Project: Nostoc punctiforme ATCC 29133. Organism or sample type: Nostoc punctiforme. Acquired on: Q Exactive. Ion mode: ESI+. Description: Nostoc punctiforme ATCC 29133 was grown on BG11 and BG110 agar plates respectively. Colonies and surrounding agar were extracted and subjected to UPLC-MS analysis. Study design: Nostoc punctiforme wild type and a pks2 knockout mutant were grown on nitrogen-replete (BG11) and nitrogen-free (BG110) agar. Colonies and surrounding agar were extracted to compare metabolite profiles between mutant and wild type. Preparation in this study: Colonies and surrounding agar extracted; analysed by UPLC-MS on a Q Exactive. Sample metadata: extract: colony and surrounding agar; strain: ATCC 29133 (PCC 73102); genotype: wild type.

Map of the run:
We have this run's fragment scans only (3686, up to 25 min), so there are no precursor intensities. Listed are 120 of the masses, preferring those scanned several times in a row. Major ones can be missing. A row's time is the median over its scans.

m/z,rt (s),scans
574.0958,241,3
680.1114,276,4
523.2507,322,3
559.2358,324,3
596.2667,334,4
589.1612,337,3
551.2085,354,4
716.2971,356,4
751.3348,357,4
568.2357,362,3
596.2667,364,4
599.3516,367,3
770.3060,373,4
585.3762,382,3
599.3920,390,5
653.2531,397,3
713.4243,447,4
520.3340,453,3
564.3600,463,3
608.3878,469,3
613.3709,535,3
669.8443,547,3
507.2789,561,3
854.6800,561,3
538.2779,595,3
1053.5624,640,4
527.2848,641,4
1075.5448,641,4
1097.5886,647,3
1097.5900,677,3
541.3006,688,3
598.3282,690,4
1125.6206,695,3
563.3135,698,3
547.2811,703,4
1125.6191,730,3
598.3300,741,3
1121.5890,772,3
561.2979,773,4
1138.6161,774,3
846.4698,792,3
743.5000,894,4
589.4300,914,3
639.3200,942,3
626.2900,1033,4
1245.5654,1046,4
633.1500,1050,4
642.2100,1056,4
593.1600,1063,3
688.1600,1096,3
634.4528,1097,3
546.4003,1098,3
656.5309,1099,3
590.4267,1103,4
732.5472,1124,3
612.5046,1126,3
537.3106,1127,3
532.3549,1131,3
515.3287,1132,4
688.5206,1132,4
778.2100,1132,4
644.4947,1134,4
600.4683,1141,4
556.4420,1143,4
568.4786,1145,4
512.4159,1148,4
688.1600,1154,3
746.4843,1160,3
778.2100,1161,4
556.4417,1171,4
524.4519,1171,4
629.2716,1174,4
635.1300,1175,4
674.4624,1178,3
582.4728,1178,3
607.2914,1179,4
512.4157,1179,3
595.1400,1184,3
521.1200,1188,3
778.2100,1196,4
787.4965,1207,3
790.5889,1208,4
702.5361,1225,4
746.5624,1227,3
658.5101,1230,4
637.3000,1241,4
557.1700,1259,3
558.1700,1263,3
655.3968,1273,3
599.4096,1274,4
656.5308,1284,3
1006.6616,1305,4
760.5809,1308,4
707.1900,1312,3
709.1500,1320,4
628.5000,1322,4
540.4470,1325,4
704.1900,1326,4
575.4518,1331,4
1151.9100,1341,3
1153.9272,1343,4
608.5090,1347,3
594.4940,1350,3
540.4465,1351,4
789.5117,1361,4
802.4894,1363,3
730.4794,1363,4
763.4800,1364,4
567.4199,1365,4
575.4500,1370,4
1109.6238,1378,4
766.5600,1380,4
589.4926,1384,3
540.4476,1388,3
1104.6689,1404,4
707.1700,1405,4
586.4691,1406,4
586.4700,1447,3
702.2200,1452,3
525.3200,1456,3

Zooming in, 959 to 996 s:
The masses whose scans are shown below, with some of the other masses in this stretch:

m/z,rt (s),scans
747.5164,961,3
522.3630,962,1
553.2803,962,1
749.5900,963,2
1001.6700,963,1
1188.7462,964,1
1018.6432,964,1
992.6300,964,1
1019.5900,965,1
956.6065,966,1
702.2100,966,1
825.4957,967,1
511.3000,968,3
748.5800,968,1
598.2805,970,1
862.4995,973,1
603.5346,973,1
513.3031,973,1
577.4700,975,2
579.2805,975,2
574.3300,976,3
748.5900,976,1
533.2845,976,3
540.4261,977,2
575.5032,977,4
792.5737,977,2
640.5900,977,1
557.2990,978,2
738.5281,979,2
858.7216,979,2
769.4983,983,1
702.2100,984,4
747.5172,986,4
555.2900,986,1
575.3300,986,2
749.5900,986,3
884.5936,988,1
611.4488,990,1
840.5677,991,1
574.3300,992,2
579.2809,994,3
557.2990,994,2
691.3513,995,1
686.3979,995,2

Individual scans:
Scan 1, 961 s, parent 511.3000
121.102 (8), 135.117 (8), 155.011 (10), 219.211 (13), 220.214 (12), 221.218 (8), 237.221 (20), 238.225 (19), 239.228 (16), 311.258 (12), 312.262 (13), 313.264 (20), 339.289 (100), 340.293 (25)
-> Low-mass fragments fit 135.117 C10H15+, 121.102 C9H13+. No confident formula. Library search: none.

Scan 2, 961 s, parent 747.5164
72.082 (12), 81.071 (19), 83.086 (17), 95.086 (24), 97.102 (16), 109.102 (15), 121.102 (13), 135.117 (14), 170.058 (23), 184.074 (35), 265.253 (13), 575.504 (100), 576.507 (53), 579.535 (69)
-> Low-mass fragments fit 135.117 C10H15+, 121.102 C9H13+, 109.102 C8H13+, 97.102 C7H13+, 95.086 C7H11+, 83.086 C6H11+, 81.071 C6H9+, 72.082 C4H10N+. Formula candidates: C42H71N2O9+, score 0.12. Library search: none.

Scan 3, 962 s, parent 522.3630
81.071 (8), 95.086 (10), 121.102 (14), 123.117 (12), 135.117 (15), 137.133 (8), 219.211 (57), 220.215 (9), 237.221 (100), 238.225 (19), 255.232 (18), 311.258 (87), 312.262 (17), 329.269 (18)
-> Low-mass fragments fit 137.133 C10H17+, 135.117 C10H15+, 123.117 C9H15+, 121.102 C9H13+, 95.086 C7H11+, 81.071 C6H9+. Formula candidates: C26H52NO9+, score 0.31. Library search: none.

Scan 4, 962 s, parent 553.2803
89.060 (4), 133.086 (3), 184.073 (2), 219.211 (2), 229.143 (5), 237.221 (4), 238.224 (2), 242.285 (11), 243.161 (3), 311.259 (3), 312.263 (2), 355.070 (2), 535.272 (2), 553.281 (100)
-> Neutral losses: H2O to 535.272. Low-mass fragments fit 89.060 C4H9O2+. Often a marker: 89.060 (polyethylene glycol unit); isomers are possible. No confident formula. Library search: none.

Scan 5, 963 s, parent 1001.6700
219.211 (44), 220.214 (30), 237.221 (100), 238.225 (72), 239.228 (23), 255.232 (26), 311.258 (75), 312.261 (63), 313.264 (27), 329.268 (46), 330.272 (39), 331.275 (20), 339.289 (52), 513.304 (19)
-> No confident formula. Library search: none.

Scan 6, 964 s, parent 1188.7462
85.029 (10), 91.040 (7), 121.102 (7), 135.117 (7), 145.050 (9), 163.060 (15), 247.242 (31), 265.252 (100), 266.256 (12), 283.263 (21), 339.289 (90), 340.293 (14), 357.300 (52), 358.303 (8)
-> Low-mass fragments fit 135.117 C10H15+, 121.102 C9H13+, 91.040 C3H7O3+, 85.029 C4H5O2+. No confident formula. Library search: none.

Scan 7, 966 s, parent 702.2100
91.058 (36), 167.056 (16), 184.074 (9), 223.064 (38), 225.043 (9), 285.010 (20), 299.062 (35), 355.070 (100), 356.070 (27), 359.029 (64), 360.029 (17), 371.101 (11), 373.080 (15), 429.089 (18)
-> Likely siloxane background ion.

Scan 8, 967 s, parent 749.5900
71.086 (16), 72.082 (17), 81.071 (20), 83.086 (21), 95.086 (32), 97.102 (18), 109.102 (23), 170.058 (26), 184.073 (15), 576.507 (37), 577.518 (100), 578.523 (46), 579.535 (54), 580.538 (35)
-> Low-mass fragments fit 109.102 C8H13+, 97.102 C7H13+, 95.086 C7H11+, 83.086 C6H11+, 81.071 C6H9+, 72.082 C4H10N+, 71.086 C5H11+. No confident formula. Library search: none.

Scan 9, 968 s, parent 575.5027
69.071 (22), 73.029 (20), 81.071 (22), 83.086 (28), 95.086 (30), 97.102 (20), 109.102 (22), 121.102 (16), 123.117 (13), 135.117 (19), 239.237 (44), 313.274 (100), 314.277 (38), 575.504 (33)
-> Ion formula probably C37H67O4+.
Fragment ions:
  575.504: C37H67O4+ precursor
  313.274: C19H37O3+
  239.237: C16H31O+
  135.117: C10H15+
  123.117: C9H15+
  121.102: C9H13+
  109.102: C8H13+
  97.102: C7H13+
  95.086: C7H11+
  83.086: C6H11+
  81.071: C6H9+
  73.029: C3H5O2+
  69.071: C5H9+

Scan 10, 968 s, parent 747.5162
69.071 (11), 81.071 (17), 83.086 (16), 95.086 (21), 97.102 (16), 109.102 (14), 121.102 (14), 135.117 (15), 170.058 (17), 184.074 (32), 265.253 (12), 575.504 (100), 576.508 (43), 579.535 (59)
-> Low-mass fragments fit 135.117 C10H15+, 121.102 C9H13+, 109.102 C8H13+, 97.102 C7H13+, 95.086 C7H11+, 83.086 C6H11+, 81.071 C6H9+, 69.071 C5H9+. Formula candidates: C40H76O10P+, score 0.30; C42H71N2O9+, score 0.16. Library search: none.

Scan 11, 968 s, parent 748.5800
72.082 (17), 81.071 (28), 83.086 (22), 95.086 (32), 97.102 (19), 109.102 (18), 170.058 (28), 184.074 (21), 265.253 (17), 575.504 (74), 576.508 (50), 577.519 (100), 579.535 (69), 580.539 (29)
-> Low-mass fragments fit 109.102 C8H13+, 97.102 C7H13+, 95.086 C7H11+, 83.086 C6H11+, 81.071 C6H9+, 72.082 C4H10N+. No confident formula. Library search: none.

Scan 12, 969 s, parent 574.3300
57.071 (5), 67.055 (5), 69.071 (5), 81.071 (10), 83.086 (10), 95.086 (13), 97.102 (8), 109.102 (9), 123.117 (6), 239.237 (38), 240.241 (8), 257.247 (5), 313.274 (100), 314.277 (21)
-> A weak lead: SQMG 16:0, C25H48O11S, [M+NH4]+.
Fragment ions:
  313.274: C19H37O3+
  239.237: C16H31O+
  123.117: C9H15+
  109.102: C8H13+
  97.102: C7H13+
  95.086: C7H11+
  83.086: C6H11+
  81.071: C6H9+
  69.071: C5H9+
  67.055: C5H7+
  57.071: C4H9+

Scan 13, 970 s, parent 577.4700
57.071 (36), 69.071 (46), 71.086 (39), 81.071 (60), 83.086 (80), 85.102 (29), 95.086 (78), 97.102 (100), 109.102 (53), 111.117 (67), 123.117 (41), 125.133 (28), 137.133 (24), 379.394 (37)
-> Likely CC(O)CCCCCCCCCCCCCCCCCCCCCC(O)CCOC1OC(CO)C(O)C(O)C1O or a close isomer (C32H64O8, [M+H]+). Class: Fatty Acyls.
Fragment ions:
  379.394: C26H51O+ (loss of C6H14O7)
  137.133: C10H17+
  125.133: C9H17+
  123.117: C9H15+
  111.117: C8H15+
  109.102: C8H13+
  97.102: C7H13+
  95.086: C7H11+
  85.102: C6H13+
  83.086: C6H11+
  81.071: C6H9+
  71.086: C5H11+
  69.071: C5H9+
  57.071: C4H9+
Ranked candidates for C32H64O8 [M+H]+:
  CC(O)CCCCCCCCCCCCCCCCCCCCCC(O)CCOC1OC(CO)C(O)C(O)C1O, p=37%
  other, p=63%

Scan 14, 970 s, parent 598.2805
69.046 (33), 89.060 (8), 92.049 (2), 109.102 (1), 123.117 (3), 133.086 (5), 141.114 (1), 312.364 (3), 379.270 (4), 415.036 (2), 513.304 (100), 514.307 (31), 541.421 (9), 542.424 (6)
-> Low-mass fragments fit 89.060 C4H9O2+, 69.046 C3H5N2+. No confident formula. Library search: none.

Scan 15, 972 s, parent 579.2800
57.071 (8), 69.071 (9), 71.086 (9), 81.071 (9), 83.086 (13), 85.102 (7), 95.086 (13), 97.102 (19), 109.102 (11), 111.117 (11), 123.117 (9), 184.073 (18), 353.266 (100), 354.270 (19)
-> A weak lead: SQMG 16:0, C25H48O11S, [M+Na]+. Another ion of the same compound would help confirm this.
Fragment ions:
  353.266: C19H38NaO4+
  123.117: C9H15+
  111.117: C8H15+
  109.102: C8H13+
  97.102: C7H13+
  95.086: C7H11+
  85.102: C6H13+
  83.086: C6H11+
  81.071: C6H9+
  71.086: C5H11+
  69.071: C5H9+
  57.071: C4H9+

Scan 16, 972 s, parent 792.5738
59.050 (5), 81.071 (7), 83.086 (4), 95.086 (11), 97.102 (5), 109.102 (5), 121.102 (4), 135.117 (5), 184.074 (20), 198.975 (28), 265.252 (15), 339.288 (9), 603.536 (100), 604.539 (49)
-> Ion formula probably C42H83NO10P+. Class: Glycerophospholipids.
Fragment ions:
  603.536: C39H71O4+
  184.074: C5H15NO4P+
  135.117: C10H15+
  121.102: C9H13+
  109.102: C8H13+
  97.102: C7H13+
  95.086: C7H11+
  83.086: C6H11+
  81.071: C6H9+
  59.050: C3H7O+

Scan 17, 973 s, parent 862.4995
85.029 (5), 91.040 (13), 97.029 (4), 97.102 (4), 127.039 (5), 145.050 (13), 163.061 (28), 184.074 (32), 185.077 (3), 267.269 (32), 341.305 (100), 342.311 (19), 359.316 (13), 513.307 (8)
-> Low-mass fragments fit 91.040 C3H7O3+, 85.029 C4H5O2+. No confident formula. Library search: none.

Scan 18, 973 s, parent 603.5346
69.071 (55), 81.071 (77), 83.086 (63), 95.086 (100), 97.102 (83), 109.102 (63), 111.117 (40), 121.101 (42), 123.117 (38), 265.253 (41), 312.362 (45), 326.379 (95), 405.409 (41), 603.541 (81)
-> Ion formula probably C39H71O4+.
Fragment ions:
  603.541: C39H71O4+ precursor
  405.409: C28H53O+ (loss of C11H18O3)
  265.253: C18H33O+
  123.117: C9H15+
  121.101: C9H13+
  111.117: C8H15+
  109.102: C8H13+
  97.102: C7H13+
  95.086: C7H11+
  83.086: C6H11+
  81.071: C6H9+
  69.071: C5H9+

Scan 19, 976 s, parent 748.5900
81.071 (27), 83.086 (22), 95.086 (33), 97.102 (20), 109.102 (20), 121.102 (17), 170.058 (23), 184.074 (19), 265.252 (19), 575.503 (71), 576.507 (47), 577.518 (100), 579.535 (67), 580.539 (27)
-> Low-mass fragments fit 121.102 C9H13+, 109.102 C8H13+, 97.102 C7H13+, 95.086 C7H11+, 83.086 C6H11+, 81.071 C6H9+. No confident formula. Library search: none.

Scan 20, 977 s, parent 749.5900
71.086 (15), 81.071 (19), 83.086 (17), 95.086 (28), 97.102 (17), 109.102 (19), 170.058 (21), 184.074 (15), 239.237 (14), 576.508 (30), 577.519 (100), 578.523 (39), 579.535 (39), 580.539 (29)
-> Low-mass fragments fit 109.102 C8H13+, 97.102 C7H13+, 95.086 C7H11+, 83.086 C6H11+, 81.071 C6H9+, 71.086 C5H11+. No confident formula. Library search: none.

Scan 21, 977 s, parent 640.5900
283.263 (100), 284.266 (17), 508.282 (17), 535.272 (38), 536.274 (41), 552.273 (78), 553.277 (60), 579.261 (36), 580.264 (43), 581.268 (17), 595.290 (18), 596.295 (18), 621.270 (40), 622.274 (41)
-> Ion formula probably C39H78NO5+. Much of the strong signal is not assigned to this ion.

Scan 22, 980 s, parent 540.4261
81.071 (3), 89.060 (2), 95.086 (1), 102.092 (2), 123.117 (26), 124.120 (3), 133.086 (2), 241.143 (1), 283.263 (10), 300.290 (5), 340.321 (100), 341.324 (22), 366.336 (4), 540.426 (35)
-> Ion C31H58NO6+, likely [M+H]+ of C31H57NO6; structure open.
Fragment ions:
  540.426: C31H58NO6+ precursor
  340.321: C21H42NO2+
  300.290: C18H38NO2+
  283.263: C18H35O2+
  123.117: C9H15+
Ranked candidates for C31H57NO6 [M+H]+:
  CCCCCCCCCCCCCCCC(=O)OCCN1C(C)(C)CC(OC(=O)CCC(=O)O)CC1(C)C (in silico), p=23%
  other, p=77%

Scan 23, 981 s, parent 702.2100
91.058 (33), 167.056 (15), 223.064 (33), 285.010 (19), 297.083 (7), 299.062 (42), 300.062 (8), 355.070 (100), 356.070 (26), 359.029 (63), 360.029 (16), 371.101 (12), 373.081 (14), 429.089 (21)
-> Likely siloxane background ion.

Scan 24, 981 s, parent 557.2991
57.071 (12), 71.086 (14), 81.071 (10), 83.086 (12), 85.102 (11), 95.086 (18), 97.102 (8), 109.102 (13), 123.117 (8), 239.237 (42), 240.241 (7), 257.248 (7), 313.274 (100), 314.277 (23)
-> Elutes with scan 15, and the two masses fit one molecule, C25H48O11S, as [M+Na]+ there and [M+H]+ here. A weak lead: SQMG 16:0, C25H48O11S, [M+H]+.
Fragment ions:
  313.274: C19H37O3+
  257.248: C16H33O2+
  239.237: C16H31O+
  123.117: C9H15+
  109.102: C8H13+
  97.102: C7H13+
  95.086: C7H11+
  85.102: C6H13+
  83.086: C6H11+
  81.071: C6H9+
  71.086: C5H11+
  57.071: C4H9+

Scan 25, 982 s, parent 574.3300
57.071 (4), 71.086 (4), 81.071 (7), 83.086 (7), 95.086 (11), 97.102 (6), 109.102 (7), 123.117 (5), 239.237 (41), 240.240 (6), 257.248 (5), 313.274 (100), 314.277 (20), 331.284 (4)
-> A weak lead: SQMG 16:0, C25H48O11S, [M+NH4]+.
Fragment ions:
  313.274: C19H37O3+
  257.248: C16H33O2+
  239.237: C16H31O+
  123.117: C9H15+
  109.102: C8H13+
  97.102: C7H13+
  95.086: C7H11+
  83.086: C6H11+
  81.071: C6H9+
  71.086: C5H11+
  57.071: C4H9+

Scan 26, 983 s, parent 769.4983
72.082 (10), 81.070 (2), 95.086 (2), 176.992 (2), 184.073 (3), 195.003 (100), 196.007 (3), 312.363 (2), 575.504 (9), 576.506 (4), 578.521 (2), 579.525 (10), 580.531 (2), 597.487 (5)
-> Ion C40H75NaO10P+, likely [M+Na]+ of C40H75O10P; structure open.
Fragment ions:
  195.003: C3H9NaO6P+

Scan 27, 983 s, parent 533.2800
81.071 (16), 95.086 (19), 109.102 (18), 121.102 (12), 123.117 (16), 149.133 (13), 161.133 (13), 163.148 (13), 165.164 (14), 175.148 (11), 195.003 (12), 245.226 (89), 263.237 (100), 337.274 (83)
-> Low-mass fragments fit 165.164 C12H21+, 163.148 C12H19+, 161.133 C12H17+, 149.133 C11H17+, 123.117 C9H15+, 121.102 C9H13+, 109.102 C8H13+, 95.086 C7H11+, 81.071 C6H9+. Formula candidates: C22H45O14+, score 0.47. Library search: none.

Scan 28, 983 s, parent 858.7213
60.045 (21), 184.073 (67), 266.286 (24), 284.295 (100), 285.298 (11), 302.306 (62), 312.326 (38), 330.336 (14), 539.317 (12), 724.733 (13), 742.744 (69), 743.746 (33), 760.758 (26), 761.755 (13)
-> Low-mass fragments fit 60.045 C2H6NO+. No confident formula. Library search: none.

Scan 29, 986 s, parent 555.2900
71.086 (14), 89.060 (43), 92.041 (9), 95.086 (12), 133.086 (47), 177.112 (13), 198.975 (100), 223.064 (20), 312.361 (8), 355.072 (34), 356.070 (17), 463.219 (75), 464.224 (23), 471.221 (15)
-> Low-mass fragments fit 95.086 C7H11+, 89.060 C4H9O2+, 71.086 C5H11+. Often a marker: 89.060 (polyethylene glycol unit); isomers are possible. No confident formula. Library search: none.

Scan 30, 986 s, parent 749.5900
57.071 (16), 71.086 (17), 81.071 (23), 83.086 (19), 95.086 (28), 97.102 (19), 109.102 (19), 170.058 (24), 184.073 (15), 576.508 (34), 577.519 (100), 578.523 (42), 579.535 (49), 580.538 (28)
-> Low-mass fragments fit 109.102 C8H13+, 97.102 C7H13+, 95.086 C7H11+, 83.086 C6H11+, 81.071 C6H9+, 71.086 C5H11+, 57.071 C4H9+. No confident formula. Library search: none.

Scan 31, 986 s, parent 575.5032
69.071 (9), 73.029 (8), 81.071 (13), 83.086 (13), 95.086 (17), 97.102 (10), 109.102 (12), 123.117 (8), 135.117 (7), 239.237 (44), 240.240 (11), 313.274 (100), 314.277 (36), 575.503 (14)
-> Ion formula probably C37H67O4+.
Fragment ions:
  575.503: C37H67O4+ precursor
  313.274: C19H37O3+
  239.237: C16H31O+
  135.117: C10H15+
  123.117: C9H15+
  109.102: C8H13+
  97.102: C7H13+
  95.086: C7H11+
  83.086: C6H11+
  81.071: C6H9+
  73.029: C3H5O2+
  69.071: C5H9+

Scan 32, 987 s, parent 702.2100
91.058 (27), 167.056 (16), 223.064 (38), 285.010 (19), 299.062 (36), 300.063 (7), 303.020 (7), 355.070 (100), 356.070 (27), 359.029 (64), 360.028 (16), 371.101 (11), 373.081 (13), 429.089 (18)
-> Likely siloxane background ion.

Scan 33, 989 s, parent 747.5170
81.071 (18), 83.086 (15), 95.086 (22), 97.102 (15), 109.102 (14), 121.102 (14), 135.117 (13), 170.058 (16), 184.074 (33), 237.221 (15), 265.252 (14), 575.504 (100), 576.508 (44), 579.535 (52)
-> Low-mass fragments fit 135.117 C10H15+, 121.102 C9H13+, 109.102 C8H13+, 97.102 C7H13+, 95.086 C7H11+, 83.086 C6H11+, 81.071 C6H9+. Formula candidates: C42H71N2O9+, score 0.14. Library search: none.

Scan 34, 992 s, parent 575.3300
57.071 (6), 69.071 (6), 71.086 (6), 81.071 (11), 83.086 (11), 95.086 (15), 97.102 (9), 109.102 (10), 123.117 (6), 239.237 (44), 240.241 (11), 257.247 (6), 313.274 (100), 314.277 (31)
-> A weak lead: SQMG 16:0, C25H48O11S, [M+NH4]+. What was isolated is the M+1 isotope of that ion.

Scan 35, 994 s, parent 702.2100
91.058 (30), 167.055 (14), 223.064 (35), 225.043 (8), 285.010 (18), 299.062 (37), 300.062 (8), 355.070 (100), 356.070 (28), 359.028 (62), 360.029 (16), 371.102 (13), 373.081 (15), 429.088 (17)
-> Likely siloxane background ion.

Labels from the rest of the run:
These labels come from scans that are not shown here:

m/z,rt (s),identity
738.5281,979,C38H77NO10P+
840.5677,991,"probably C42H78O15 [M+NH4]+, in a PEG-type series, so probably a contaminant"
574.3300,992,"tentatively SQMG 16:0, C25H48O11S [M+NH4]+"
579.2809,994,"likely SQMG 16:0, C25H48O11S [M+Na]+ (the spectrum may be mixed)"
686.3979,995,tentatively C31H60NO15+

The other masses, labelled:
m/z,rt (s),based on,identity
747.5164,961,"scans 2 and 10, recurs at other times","not assigned (perhaps background, or a peak's tail)"
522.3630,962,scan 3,not assigned
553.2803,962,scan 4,not assigned
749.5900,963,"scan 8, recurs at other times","not assigned (perhaps background, or a peak's tail)"
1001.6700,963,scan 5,not assigned
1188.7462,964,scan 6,not assigned
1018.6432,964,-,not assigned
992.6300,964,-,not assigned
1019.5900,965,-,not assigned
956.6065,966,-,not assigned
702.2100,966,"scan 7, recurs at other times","probably a siloxane background ion (perhaps background, or a peak's tail)"
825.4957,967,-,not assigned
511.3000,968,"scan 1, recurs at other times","not assigned (perhaps background, or a peak's tail)"
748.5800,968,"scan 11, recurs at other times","not assigned (perhaps background, or a peak's tail)"
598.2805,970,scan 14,not assigned
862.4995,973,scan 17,not assigned
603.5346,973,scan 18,tentatively C39H71O4+
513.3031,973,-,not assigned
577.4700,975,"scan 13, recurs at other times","likely CC(O)CCCCCCCCCCCCCCCCCCCCCC(O)CCOC1OC(CO)C(O)C(O)C1O or an isomer, C32H64O8 [M+H]+ (perhaps background, or a peak's tail)"
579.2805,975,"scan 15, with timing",probably [M+Na]+ of the molecule that gives 557.2990 (tentatively SQMG 16:0)
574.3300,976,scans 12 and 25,"tentatively SQMG 16:0, C25H48O11S [M+NH4]+"
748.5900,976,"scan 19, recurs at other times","not assigned (perhaps background, or a peak's tail)"
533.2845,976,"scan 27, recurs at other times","not assigned (perhaps background, or a peak's tail)"
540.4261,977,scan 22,probably C31H57NO6 [M+H]+
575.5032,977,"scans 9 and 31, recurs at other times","tentatively C37H67O4+ (perhaps background, or a peak's tail)"
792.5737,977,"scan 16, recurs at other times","tentatively C42H83NO10P+ (perhaps background, or a peak's tail)"
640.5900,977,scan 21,tentatively C39H78NO5+ (the spectrum may be mixed)
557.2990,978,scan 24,"tentatively SQMG 16:0, C25H48O11S [M+H]+"
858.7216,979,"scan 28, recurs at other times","not assigned (perhaps background, or a peak's tail)"
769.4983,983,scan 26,probably C40H75O10P [M+Na]+
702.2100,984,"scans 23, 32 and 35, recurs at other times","probably a siloxane background ion (perhaps background, or a peak's tail)"
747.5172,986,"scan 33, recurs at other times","not assigned (perhaps background, or a peak's tail)"
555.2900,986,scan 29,not assigned
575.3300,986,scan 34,perhaps an isotope peak of C25H52NO11S+
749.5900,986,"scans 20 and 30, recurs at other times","not assigned (perhaps background, or a peak's tail)"
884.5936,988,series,"probably a PEG-type polymer or detergent, one of a series 44.026 Da apart in neutral mass"
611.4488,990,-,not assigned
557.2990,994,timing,probably [M+H]+ of the molecule that gives 579.2809 (likely SQMG 16:0)
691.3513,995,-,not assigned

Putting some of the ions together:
- At 978 s, 2 masses probably come from one molecule, tentatively SQMG 16:0 (C25H48O11S): 557.2990 [M+H]+ and 579.2805 [M+Na]+.
- At 994 s, 2 masses probably come from one molecule, likely SQMG 16:0 (C25H48O11S): 579.2809 [M+Na]+ and 557.2990 [M+H]+.